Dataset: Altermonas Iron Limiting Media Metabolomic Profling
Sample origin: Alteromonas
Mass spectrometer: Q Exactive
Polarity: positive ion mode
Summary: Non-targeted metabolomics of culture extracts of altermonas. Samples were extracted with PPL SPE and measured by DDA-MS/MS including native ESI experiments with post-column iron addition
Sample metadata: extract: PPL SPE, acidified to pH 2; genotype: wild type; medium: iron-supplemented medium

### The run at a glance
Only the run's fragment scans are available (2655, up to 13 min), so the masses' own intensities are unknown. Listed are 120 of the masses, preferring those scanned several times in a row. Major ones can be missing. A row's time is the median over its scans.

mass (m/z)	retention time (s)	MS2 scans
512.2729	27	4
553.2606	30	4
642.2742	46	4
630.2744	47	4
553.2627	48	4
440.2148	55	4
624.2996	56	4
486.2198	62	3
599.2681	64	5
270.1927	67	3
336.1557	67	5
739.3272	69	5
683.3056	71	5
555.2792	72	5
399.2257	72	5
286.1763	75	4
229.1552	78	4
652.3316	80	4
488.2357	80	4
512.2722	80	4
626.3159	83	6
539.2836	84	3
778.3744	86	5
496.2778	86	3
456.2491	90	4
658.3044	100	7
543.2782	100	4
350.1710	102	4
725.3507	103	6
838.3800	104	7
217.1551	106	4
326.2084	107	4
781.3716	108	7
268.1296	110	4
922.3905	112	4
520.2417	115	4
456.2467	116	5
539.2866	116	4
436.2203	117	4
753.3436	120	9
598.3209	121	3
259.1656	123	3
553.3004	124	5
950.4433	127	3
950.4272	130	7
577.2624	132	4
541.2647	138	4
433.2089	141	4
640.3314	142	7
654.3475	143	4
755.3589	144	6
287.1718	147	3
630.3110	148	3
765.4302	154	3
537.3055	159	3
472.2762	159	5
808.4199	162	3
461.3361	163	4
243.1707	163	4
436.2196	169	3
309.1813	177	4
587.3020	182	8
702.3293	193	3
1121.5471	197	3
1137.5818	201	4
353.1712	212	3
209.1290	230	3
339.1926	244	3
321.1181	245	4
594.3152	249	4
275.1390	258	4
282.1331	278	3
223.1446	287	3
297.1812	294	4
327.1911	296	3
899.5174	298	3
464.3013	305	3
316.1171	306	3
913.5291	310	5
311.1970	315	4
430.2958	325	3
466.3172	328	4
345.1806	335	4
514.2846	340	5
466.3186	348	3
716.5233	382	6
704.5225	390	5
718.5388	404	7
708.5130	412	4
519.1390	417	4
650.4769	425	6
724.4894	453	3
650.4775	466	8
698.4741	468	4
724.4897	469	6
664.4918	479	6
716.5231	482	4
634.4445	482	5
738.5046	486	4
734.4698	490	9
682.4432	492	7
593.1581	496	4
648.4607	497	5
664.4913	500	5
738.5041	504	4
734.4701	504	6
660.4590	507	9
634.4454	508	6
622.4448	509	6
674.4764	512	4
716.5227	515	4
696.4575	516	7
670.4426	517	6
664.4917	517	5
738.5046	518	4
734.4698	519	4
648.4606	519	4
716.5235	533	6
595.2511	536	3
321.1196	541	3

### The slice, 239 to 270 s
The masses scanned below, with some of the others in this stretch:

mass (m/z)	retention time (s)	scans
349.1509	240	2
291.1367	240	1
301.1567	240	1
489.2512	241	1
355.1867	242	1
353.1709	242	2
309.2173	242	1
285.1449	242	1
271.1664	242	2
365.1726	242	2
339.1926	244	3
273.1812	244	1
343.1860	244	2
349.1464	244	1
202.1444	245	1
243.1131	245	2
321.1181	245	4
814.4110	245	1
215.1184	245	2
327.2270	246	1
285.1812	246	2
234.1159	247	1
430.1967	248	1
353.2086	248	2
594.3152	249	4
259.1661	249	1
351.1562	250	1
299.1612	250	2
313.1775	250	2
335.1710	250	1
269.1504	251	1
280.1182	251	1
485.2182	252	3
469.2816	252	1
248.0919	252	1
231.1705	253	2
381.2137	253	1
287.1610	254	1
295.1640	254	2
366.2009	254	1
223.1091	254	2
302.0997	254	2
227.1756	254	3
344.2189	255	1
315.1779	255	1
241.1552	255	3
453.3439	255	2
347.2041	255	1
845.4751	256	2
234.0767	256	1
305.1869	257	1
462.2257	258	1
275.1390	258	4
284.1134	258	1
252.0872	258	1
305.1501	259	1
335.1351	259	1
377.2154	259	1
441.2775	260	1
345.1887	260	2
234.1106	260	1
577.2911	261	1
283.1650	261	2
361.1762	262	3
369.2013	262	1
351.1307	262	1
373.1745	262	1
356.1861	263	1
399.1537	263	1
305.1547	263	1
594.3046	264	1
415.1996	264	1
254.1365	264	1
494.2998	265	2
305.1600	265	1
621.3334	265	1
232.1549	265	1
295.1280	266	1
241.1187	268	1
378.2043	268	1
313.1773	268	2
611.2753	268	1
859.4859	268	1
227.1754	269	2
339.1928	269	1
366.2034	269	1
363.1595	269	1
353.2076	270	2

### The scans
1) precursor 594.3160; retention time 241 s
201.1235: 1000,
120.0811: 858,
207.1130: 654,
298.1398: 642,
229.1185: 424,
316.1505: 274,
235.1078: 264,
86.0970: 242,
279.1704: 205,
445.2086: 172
Likely formula C28H43N5O9 ([M+H]+, ion C28H44N5O9+).
Peak formulas, by exact mass:
  445.2086: C22H29N4O6+
  316.1505: C13H22N3O6+
  298.1398: C13H20N3O5+
  279.1704: C15H23N2O3+
  235.1078: C12H15N2O3+
  229.1185: C10H17N2O4+
  207.1130: C11H15N2O2+
  201.1235: C9H17N2O3+
  120.0811: C8H10N+
  86.0970: C5H12N+

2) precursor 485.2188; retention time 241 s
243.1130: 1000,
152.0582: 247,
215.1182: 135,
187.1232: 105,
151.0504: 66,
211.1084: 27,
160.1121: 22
The ion is C28H29N4O4+.
Peak formulas, by exact mass:
  243.1130: C14H15N2O2+
  215.1182: C13H15N2O+
  187.1232: C12H15N2+
  152.0582: C7H8N2O2+•
  151.0504: C7H7N2O2+

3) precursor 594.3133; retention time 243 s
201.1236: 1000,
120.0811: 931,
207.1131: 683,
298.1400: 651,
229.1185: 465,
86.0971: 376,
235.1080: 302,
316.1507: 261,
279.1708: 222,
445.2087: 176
Likely formula C28H43N5O9 ([M+H]+, ion C28H44N5O9+). Likely class: Polypeptides.
Peak formulas, by exact mass:
  445.2087: C22H29N4O6+
  316.1507: C13H22N3O6+
  298.1400: C13H20N3O5+
  279.1708: C15H23N2O3+
  235.1080: C12H15N2O3+
  229.1185: C10H17N2O4+
  207.1131: C11H15N2O2+
  201.1236: C9H17N2O3+
  120.0811: C8H10N+
  86.0971: C5H12N+

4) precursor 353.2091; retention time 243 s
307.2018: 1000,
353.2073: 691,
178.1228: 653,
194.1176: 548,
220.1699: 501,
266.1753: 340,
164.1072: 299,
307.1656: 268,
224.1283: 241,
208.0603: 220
Likely formula C18H28N2O5 ([M+H]+, ion C18H29N2O5+).
Peak formulas, by exact mass:
  353.2073: C18H29N2O5+ precursor
  307.2018: C17H27N2O3+ (CH2O2 lost)
  307.1656: C16H23N2O4+ (C2H6O lost)
  266.1753: C15H24NO3+ (C3H5NO2 lost)
  224.1283: C12H18NO3+
  220.1699: C14H22NO+
  208.0603: C10H10NO4+
  194.1176: C11H16NO2+
  178.1228: C11H16NO+
  164.1072: C10H14NO+

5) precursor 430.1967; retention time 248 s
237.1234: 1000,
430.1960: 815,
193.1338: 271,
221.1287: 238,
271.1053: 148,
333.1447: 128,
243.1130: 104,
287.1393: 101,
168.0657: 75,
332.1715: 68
Tentative composition C22H28N3O6+. A better scan would help confirm this.
Peak formulas, by exact mass:
  430.1960: C22H28N3O6+ precursor
  333.1447: C17H21N2O5+ (C5H7NO lost)
  287.1393: C16H19N2O3+
  271.1053: C12H17NO6+•
  243.1130: C14H15N2O2+
  237.1234: C12H17N2O3+
  221.1287: C12H17N2O2+
  193.1338: C11H17N2O+
  168.0657: C8H10NO3+

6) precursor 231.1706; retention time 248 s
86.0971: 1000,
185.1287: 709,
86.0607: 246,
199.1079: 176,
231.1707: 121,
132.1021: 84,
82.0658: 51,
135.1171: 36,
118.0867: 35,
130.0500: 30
Likely formula C11H22N2O3 ([M+H]+, ion C11H23N2O3+). Likely class: Carboxylic acids and derivatives.
Peak formulas, by exact mass:
  231.1707: C11H23N2O3+ precursor
  185.1287: C9H17N2O2+ (C2H6O lost)
  132.1021: C6H14NO2+ (C5H9NO lost)
  86.0971: C5H12N+
  86.0607: C4H8NO+
  82.0658: C5H8N+

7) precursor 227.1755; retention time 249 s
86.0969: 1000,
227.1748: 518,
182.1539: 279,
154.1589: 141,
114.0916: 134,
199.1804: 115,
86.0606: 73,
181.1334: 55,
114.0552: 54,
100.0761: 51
The ion is C12H23N2O2+.
Peak formulas, by exact mass:
  227.1748: C12H23N2O2+ precursor
  199.1804: C11H23N2O+ (CO lost)
  182.1539: C11H20NO+ (CH3NO lost)
  181.1334: C10H17N2O+ (C2H6O lost)
  154.1589: C10H20N+ (C2H3NO2 lost)
  114.0916: C6H12NO+
  114.0552: C5H8NO2+
  100.0761: C5H10NO+
  86.0969: C5H12N+
  86.0606: C4H8NO+

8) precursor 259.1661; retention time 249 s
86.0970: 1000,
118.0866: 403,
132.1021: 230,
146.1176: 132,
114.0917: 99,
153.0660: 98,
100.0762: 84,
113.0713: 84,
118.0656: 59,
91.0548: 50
Likely formula C12H22N2O4 ([M+H]+, ion C12H23N2O4+).
Peak formulas, by exact mass:
  146.1176: C7H16NO2+
  132.1021: C6H14NO2+
  118.0866: C5H12NO2+
  118.0656: C8H8N+
  114.0917: C6H12NO+
  113.0713: C5H9N2O+
  100.0762: C5H10NO+
  91.0548: C7H7+
  86.0970: C5H12N+

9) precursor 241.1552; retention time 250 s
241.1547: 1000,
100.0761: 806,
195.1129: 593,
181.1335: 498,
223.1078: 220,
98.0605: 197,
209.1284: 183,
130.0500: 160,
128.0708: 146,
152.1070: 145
Likely formula C12H20N2O3 ([M+H]+, ion C12H21N2O3+).
Peak formulas, by exact mass:
  241.1547: C12H21N2O3+ precursor
  209.1284: C11H17N2O2+ (CH4O lost)
  195.1129: C10H15N2O2+ (C2H6O lost)
  181.1335: C10H17N2O+ (C2H4O2 lost)
  152.1070: C9H14NO+ (C3H7NO2 lost)
  130.0500: C5H8NO3+
  128.0708: C6H10NO2+
  100.0761: C5H10NO+
  98.0605: C5H8NO+
Candidates for C12H20N2O3 [M+H]+, with the chance of each:
  Gallaecimonamide B, COC12CCCN1C(=O)C(CC(C)C)NC2=O: 0.21
  Methylcordysinin A, COC1CCC2C(=O)NC(CC(C)C)C(=O)N12: 0.13
  something else: 0.66

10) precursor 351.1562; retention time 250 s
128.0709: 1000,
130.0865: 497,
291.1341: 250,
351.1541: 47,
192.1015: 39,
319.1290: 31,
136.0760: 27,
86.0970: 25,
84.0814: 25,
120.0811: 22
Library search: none. Candidate ion formulas, none certain: C17H23N2O6+, score 0.70. The first would be C17H22N2O6 as [M+H]+. Assuming C17H23N2O6+: assigned ions: 291.1341 C15H19N2O4+, 130.0865 C6H12NO2+, 128.0709 C6H10NO2+.

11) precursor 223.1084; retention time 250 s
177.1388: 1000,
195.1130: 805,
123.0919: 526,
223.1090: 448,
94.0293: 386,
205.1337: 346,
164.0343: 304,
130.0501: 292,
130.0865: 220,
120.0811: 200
Tentative composition C11H15N2O3+. A better scan would help confirm this.
Peak formulas, by exact mass:
  223.1090: C11H15N2O3+ precursor
  195.1130: C10H15N2O2+ (CO lost)
  164.0343: C8H6NO3+ (C3H9N lost)
  130.0865: C6H12NO2+ (C5H3NO lost)
  130.0501: C5H8NO3+ (C6H7N lost)
  123.0919: C7H11N2+
  120.0811: C8H10N+
  94.0293: C5H4NO+

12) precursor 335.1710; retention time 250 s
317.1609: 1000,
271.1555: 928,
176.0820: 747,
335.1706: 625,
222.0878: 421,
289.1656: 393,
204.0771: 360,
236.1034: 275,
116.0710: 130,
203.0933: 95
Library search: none. Candidate ion formulas, none certain: C16H23N4O4+, score 0.72. The first would be C16H22N4O4 as [M+H]+. Assuming C16H23N4O4+: fragments: 317.1609 C16H21N4O3+, 289.1656 C15H21N4O2+, 271.1555 C15H19N4O+, 236.1034 C11H14N3O3+, 222.0878 C10H12N3O3+, 204.0771 C10H10N3O2+, 203.0933 C10H11N4O+, 176.0820 C9H10N3O+, 116.0710 C5H10NO2+. Losses from the precursor: H2O to 317.1609, CH2O2 to 289.1656, CH2O2 + H2O to 271.1555.

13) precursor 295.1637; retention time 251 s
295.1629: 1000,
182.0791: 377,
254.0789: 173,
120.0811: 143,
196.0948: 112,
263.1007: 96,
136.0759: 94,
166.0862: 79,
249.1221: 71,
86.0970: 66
Likely formula C13H24N2O4 ([M+Na]+, ion C13H24N2NaO4+).
Peak formulas, by exact mass:
  295.1629: C13H24N2NaO4+ precursor
  249.1221: C11H18N2NaO3+ (C2H6O lost)
  196.0948: C8H15NNaO3+ (C5H9NO lost)
  182.0791: C7H13NNaO3+
  166.0862: C9H12NO2+
  136.0759: C8H10NO+
  120.0811: C8H10N+
  86.0970: C5H12N+

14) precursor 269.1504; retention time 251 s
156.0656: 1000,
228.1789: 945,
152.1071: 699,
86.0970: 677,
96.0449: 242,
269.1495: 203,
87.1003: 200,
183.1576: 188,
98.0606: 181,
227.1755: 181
Tentative composition C13H21N2O4+. A better scan would help confirm this.
Peak formulas, by exact mass:
  269.1495: C13H21N2O4+ precursor
  156.0656: C7H10NO3+
  152.1071: C9H14NO+
  98.0606: C5H8NO+
  96.0449: C5H6NO+
  86.0970: C5H12N+

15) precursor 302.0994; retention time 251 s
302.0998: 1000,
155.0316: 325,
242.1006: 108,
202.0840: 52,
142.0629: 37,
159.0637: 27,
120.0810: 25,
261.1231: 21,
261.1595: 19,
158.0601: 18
Likely formula C14H17NO5 ([M+Na]+, ion C14H17NNaO5+). This ion alone may not settle the call.
Peak formulas, by exact mass:
  302.0998: C14H17NNaO5+ precursor
  202.0840: C10H13NNaO2+
  159.0637: C5H12NaO4+
  158.0601: C10H8NO+
  155.0316: C5H8NaO4+
  142.0629: C8H9NNa+
  120.0810: C8H10N+

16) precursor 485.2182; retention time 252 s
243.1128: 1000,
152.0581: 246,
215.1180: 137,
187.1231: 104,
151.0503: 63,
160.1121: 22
The ion is C28H29N4O4+.
Peak formulas, by exact mass:
  243.1128: C14H15N2O2+
  215.1180: C13H15N2O+
  187.1231: C12H15N2+
  152.0581: C7H8N2O2+•
  151.0503: C7H7N2O2+

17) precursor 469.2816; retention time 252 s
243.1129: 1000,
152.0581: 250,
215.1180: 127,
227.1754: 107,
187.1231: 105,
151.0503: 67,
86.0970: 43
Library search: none. Candidate ion formulas, none certain: C26H37N4O4+, score 0.23.

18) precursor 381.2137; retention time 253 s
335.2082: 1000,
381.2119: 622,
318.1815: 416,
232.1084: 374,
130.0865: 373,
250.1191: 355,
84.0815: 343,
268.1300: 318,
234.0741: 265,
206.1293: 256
Tentative composition C18H29N4O5+.
Peak formulas, by exact mass:
  381.2119: C18H29N4O5+ precursor
  335.2082: C17H27N4O3+ (CH2O2 lost)
  318.1815: C17H24N3O3+ (CH5NO2 lost)
  268.1300: C12H18N3O4+
  250.1191: C12H16N3O3+
  232.1084: C12H14N3O2+
  206.1293: C11H16N3O+
  130.0865: C6H12NO2+
  84.0815: C5H10N+

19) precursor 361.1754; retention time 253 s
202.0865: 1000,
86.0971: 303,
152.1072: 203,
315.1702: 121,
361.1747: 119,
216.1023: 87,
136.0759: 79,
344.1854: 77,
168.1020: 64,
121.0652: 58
Tentative composition C19H25N2O5+.
Peak formulas, by exact mass:
  361.1747: C19H25N2O5+ precursor
  315.1702: C18H23N2O3+ (CH2O2 lost)
  216.1023: C13H14NO2+
  202.0865: C12H12NO2+
  168.1020: C9H14NO2+
  152.1072: C9H14NO+
  136.0759: C8H10NO+
  121.0652: C8H9O+
  86.0971: C5H12N+

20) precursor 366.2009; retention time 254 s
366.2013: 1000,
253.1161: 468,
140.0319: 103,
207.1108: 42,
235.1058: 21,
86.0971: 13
Likely formula C16H29N3O5 ([M+Na]+, ion C16H29N3NaO5+).
Peak formulas, by exact mass:
  366.2013: C16H29N3NaO5+ precursor
  253.1161: C10H18N2NaO4+
  235.1058: C10H16N2NaO3+
  207.1108: C9H16N2NaO2+
  140.0319: C4H7NNaO3+

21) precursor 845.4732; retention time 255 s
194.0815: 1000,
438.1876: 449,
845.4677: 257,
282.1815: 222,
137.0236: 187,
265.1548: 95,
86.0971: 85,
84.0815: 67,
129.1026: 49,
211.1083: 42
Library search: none. Formula: undetermined. Small ions: 86.0971 C5H12N+, 84.0815 C5H10N+.

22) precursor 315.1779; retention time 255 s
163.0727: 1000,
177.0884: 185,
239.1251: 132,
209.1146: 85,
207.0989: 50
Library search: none. Formula: undetermined.

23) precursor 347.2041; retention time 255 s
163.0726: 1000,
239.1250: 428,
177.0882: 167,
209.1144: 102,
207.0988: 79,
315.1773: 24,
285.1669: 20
Tentatively COCNc1nc(N(COC)COC)nc(N(COC)COC)n1 (C13H26N6O5, [M+H]+).
Peak formulas, by exact mass:
  209.1144: C7H17N2O5+
  207.0988: C7H15N2O5+
Candidates for C13H26N6O5 [M+H]+, with the chance of each:
  COCNc1nc(N(COC)COC)nc(N(COC)COC)n1: 0.69
  something else: 0.31

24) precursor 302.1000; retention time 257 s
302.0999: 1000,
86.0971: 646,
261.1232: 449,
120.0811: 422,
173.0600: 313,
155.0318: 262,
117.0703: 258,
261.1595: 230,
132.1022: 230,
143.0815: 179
Likely formula C14H17NO5 ([M+Na]+, ion C14H17NNaO5+). This ion alone may not settle the call.
Peak formulas, by exact mass:
  302.0999: C14H17NNaO5+ precursor
  173.0600: C11H9O2+
  155.0318: C5H8NaO4+
  132.1022: C6H14NO2+
  120.0811: C8H10N+
  117.0703: C9H9+
  86.0971: C5H12N+

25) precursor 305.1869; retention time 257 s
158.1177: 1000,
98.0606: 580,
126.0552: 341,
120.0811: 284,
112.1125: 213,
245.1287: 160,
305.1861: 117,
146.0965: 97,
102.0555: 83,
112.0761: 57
The ion is C17H25N2O3+. A better scan would help confirm this.
Peak formulas, by exact mass:
  305.1861: C17H25N2O3+ precursor
  245.1287: C14H17N2O2+ (C3H8O lost)
  158.1177: C8H16NO2+
  146.0965: C10H12N+
  126.0552: C6H8NO2+
  120.0811: C8H10N+
  112.1125: C7H14N+
  112.0761: C6H10NO+
  102.0555: C4H8NO2+
  98.0606: C5H8NO+
Candidates for C17H24N2O3 [M+H]+, with the chance of each:
  CC(C)CC(NC(C)C(=O)N1CCc2ccccc21)C(=O)O (in silico): 0.06
  Ethylaminobenzylmethylcarbonyl group, CCCCC(C(=O)O)N1CCNC(Cc2ccccc2)C1=O: 0.06
  something else: 0.88

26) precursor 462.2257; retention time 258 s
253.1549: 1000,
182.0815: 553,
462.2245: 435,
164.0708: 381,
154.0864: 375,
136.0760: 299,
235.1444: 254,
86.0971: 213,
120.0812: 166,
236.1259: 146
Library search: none. Candidate ion formulas, none certain: C23H32N3O7+, score 0.11. Small ions: 136.0760 C8H10NO+, 120.0812 C8H10N+, 86.0971 C5H12N+. Often a marker: 136.0760 (tyrosine immonium), 120.0812 (phenylalanine immonium), 86.0971 (leucine or isoleucine immonium); isomers are possible.

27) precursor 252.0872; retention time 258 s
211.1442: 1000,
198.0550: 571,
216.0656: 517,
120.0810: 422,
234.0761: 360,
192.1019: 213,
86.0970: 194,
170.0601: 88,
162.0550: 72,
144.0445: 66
Tentative composition C12H14NO5+.
Peak formulas, by exact mass:
  234.0761: C12H12NO4+ (H2O lost)
  216.0656: C12H10NO3+ (2 H2O lost)
  198.0550: C12H8NO2+ (3 H2O lost)
  170.0601: C11H8NO+
  162.0550: C9H8NO2+ (C3H6O3 lost)
  144.0445: C9H6NO+
  120.0810: C8H10N+

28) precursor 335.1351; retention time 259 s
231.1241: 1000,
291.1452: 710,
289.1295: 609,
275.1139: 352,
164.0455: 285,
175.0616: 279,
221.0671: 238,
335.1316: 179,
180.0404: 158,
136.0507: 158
Tentative composition C15H19N4O5+.
Peak formulas, by exact mass:
  291.1452: C14H19N4O3+ (CO2 lost)
  289.1295: C14H17N4O3+ (CH2O2 lost)
  275.1139: C13H15N4O3+ (C2H4O2 lost)
  221.0671: C9H9N4O3+
  180.0404: C7H6N3O3+
  175.0616: C8H7N4O+
  164.0455: C7H6N3O2+
  136.0507: C6H6N3O+

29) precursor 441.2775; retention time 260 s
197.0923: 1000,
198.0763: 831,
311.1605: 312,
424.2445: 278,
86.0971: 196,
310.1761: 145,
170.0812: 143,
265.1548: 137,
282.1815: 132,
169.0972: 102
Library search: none. Formula: undetermined. Small ions: 86.0971 C5H12N+. Often a marker: 86.0971 (leucine or isoleucine immonium); isomers are possible.

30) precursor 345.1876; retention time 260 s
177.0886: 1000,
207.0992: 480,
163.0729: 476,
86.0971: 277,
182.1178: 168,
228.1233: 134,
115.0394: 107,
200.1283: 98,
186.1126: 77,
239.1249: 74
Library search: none. Formula: undetermined. Small ions: 115.0394 C5H7O3+, 86.0971 C5H12N+. Often a marker: 86.0971 (leucine or isoleucine immonium); isomers are possible.

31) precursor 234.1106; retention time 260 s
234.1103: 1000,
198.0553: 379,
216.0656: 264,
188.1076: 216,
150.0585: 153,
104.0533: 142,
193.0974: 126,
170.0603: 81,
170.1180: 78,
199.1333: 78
Tentative composition C11H17NNaO3+. This ion alone may not settle the call.

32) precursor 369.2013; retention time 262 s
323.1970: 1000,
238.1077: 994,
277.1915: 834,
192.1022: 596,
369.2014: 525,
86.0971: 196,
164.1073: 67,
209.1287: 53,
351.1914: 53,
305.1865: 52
Likely formula C18H28N2O6 ([M+H]+, ion C18H29N2O6+). Likely class: Carboxylic acids and derivatives.
Peak formulas, by exact mass:
  369.2014: C18H29N2O6+ precursor
  351.1914: C18H27N2O5+ (H2O lost)
  323.1970: C17H27N2O4+ (CH2O2 lost)
  305.1865: C17H25N2O3+ (CH2O2 + H2O lost)
  277.1915: C16H25N2O2+ (C2H4O4 lost)
  238.1077: C12H16NO4+
  209.1287: C11H17N2O2+
  192.1022: C11H14NO2+
  164.1073: C10H14NO+
  86.0971: C5H12N+

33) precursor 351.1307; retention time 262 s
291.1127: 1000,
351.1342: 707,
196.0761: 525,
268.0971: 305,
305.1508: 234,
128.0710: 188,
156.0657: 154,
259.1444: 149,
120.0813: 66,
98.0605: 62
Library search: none. Formula: undetermined. Small ions: 156.0657 C7H10NO3+, 128.0710 C6H10NO2+, 120.0813 C8H10N+, 98.0605 C5H8NO+.

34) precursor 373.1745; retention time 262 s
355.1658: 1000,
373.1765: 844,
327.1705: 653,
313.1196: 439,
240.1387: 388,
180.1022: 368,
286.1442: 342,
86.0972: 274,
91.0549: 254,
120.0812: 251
Likely formula C20H24N2O5 ([M+H]+, ion C20H25N2O5+).
Peak formulas, by exact mass:
  373.1765: C20H25N2O5+ precursor
  355.1658: C20H23N2O4+ (H2O lost)
  327.1705: C19H23N2O3+ (CH2O2 lost)
  313.1196: C17H17N2O4+ (C3H8O lost)
  286.1442: C17H20NO3+ (C3H5NO2 lost)
  240.1387: C16H18NO+
  180.1022: C10H14NO2+
  120.0812: C8H10N+
  91.0549: C7H7+
  86.0972: C5H12N+

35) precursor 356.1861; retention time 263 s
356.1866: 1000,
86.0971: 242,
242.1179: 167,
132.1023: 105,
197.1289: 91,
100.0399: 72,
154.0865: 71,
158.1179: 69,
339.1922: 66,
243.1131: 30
Tentative composition C21H26NO4+.
Peak formulas, by exact mass:
  356.1866: C21H26NO4+ precursor
  242.1179: C15H16NO2+
  158.1179: C8H16NO2+
  154.0865: C8H12NO2+
  132.1023: C6H14NO2+
  100.0399: C4H6NO2+
  86.0971: C5H12N+

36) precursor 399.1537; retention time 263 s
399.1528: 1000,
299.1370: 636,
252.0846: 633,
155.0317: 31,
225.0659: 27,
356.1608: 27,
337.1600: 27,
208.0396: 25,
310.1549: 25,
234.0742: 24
Likely formula C19H24N2O6 ([M+Na]+, ion C19H24N2NaO6+). Likely class: Carboxylic acids and derivatives. This ion alone may not settle the call.
Peak formulas, by exact mass:
  399.1528: C19H24N2NaO6+ precursor
  299.1370: C15H20N2NaO3+
  252.0846: C10H15NNaO5+
  225.0659: C13H9N2O2+
  155.0317: C5H8NaO4+

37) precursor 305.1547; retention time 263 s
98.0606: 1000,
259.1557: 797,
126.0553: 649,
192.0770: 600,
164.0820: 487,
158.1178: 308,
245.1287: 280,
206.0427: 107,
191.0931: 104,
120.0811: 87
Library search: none. Formula: undetermined. Small ions: 158.1178 C8H16NO2+, 126.0553 C6H8NO2+, 120.0811 C8H10N+, 98.0606 C5H8NO+.

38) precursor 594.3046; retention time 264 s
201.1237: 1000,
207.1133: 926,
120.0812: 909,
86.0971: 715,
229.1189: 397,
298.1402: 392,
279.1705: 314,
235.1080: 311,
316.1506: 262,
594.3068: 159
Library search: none. Formula: undetermined. Small ions: 120.0812 C8H10N+, 86.0971 C5H12N+. Often a marker: 120.0812 (phenylalanine immonium), 86.0971 (leucine or isoleucine immonium); isomers are possible.

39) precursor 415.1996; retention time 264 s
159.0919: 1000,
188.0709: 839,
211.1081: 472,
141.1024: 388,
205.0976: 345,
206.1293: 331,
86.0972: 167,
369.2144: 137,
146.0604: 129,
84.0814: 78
Likely formula C21H26N4O5 ([M+H]+, ion C21H27N4O5+).
Peak formulas, by exact mass:
  211.1081: C10H15N2O3+
  206.1293: C11H16N3O+
  205.0976: C11H13N2O2+
  188.0709: C11H10NO2+
  159.0919: C10H11N2+
  146.0604: C9H8NO+
  141.1024: C7H13N2O+
  86.0972: C5H12N+
  84.0814: C5H10N+
Candidates for C21H26N4O5 [M+H]+, with the chance of each:
  CC(C)CC1NC(=O)C(CC(=O)NC(Cc2c[nH]c3ccccc23)C(=O)O)NC1=O (in silico): 0.13
  something else: 0.87

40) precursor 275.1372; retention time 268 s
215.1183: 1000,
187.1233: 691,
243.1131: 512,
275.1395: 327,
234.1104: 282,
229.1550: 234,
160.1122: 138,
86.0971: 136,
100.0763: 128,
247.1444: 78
The ion is C13H20N2NaO3+. This ion alone may not settle the call.
Peak formulas, by exact mass:
  275.1395: C13H20N2NaO3+ precursor
  234.1104: C11H17NNaO3+ (C2H3N lost)
  215.1183: C13H15N2O+
  187.1233: C12H15N2+
  160.1122: C11H14N+
  100.0763: C5H10NO+
  86.0971: C5H12N+

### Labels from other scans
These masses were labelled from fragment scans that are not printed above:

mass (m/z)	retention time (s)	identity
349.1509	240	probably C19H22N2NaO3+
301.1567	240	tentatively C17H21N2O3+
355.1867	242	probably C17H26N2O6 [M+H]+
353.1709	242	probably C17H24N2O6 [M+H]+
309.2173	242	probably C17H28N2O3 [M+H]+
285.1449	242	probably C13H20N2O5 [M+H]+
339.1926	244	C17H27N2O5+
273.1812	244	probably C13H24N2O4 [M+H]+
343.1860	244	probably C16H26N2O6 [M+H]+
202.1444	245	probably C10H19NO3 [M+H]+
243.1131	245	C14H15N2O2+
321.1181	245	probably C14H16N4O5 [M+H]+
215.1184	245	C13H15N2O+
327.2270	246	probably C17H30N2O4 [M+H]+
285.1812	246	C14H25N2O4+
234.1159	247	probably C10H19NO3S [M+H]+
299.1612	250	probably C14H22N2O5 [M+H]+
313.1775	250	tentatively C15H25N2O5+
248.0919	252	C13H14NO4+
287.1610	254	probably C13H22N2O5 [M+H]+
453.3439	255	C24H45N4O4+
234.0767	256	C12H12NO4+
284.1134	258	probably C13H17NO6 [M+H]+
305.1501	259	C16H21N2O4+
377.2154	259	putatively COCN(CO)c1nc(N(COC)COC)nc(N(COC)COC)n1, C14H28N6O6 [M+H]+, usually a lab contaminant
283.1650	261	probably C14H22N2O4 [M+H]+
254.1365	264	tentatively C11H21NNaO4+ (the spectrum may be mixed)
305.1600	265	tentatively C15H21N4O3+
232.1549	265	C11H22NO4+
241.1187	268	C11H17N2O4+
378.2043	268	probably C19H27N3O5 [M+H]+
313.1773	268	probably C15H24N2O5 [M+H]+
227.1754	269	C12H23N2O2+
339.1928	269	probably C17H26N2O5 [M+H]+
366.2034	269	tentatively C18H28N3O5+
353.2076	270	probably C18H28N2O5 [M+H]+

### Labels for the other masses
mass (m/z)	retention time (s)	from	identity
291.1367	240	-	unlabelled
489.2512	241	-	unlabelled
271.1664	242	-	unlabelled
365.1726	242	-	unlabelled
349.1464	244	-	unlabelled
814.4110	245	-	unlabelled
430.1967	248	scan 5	tentatively C22H28N3O6+
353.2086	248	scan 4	probably C18H28N2O5 [M+H]+
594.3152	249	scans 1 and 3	probably C28H43N5O9 [M+H]+
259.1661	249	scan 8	probably C12H22N2O4 [M+H]+
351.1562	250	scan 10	unlabelled
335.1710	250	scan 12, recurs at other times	unlabelled (perhaps background, or a peak's tail)
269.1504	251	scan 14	tentatively C13H21N2O4+
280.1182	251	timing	probably [M+H]+ of the molecule that gives 302.0997 (C14H17NO5)
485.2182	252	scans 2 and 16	C28H29N4O4+
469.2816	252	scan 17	unlabelled
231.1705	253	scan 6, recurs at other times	probably C11H22N2O3 [M+H]+ (perhaps background, or a peak's tail)
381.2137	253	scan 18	tentatively C18H29N4O5+
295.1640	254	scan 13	probably C13H24N2O4 [M+Na]+
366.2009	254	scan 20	probably C16H29N3O5 [M+Na]+
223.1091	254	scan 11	tentatively C11H15N2O3+
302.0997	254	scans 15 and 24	probably C14H17NO5 [M+Na]+
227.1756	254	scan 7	C12H23N2O2+
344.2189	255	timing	probably [M+H]+ of the molecule that gives 366.2009 (C16H29N3O5)
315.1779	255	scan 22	unlabelled
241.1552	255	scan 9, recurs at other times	probably C12H20N2O3 [M+H]+ (perhaps background, or a peak's tail)
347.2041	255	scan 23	tentatively COCNc1nc(N(COC)COC)nc(N(COC)COC)n1, C13H26N6O5 [M+H]+, usually a lab contaminant
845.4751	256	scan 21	unlabelled
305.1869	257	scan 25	probably C17H25N2O3+
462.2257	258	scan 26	unlabelled
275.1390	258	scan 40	probably C13H20N2NaO3+
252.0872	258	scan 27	tentatively C12H14NO5+
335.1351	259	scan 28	tentatively C15H19N4O5+
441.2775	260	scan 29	unlabelled
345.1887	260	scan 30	unlabelled
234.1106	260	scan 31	tentatively C11H17NNaO3+
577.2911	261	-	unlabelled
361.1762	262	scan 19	tentatively C19H25N2O5+
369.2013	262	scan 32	probably C18H28N2O6 [M+H]+
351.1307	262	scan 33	unlabelled
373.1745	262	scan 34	probably C20H24N2O5 [M+H]+
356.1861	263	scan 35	tentatively C21H26NO4+
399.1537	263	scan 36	probably C19H24N2O6 [M+Na]+
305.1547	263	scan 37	unlabelled
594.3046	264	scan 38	unlabelled
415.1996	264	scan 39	probably C21H26N4O5 [M+H]+
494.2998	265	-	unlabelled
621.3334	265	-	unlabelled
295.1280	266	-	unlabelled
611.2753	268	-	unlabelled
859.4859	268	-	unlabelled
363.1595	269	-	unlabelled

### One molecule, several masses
- At 254 s, 2 masses probably come from one molecule, C16H29N3O5: 366.2009 [M+Na]+ and 344.2189 [M+H]+.
- At 254 s, 2 masses probably come from one molecule, C14H17NO5: 302.0997 [M+Na]+ and 280.1182 [M+H]+.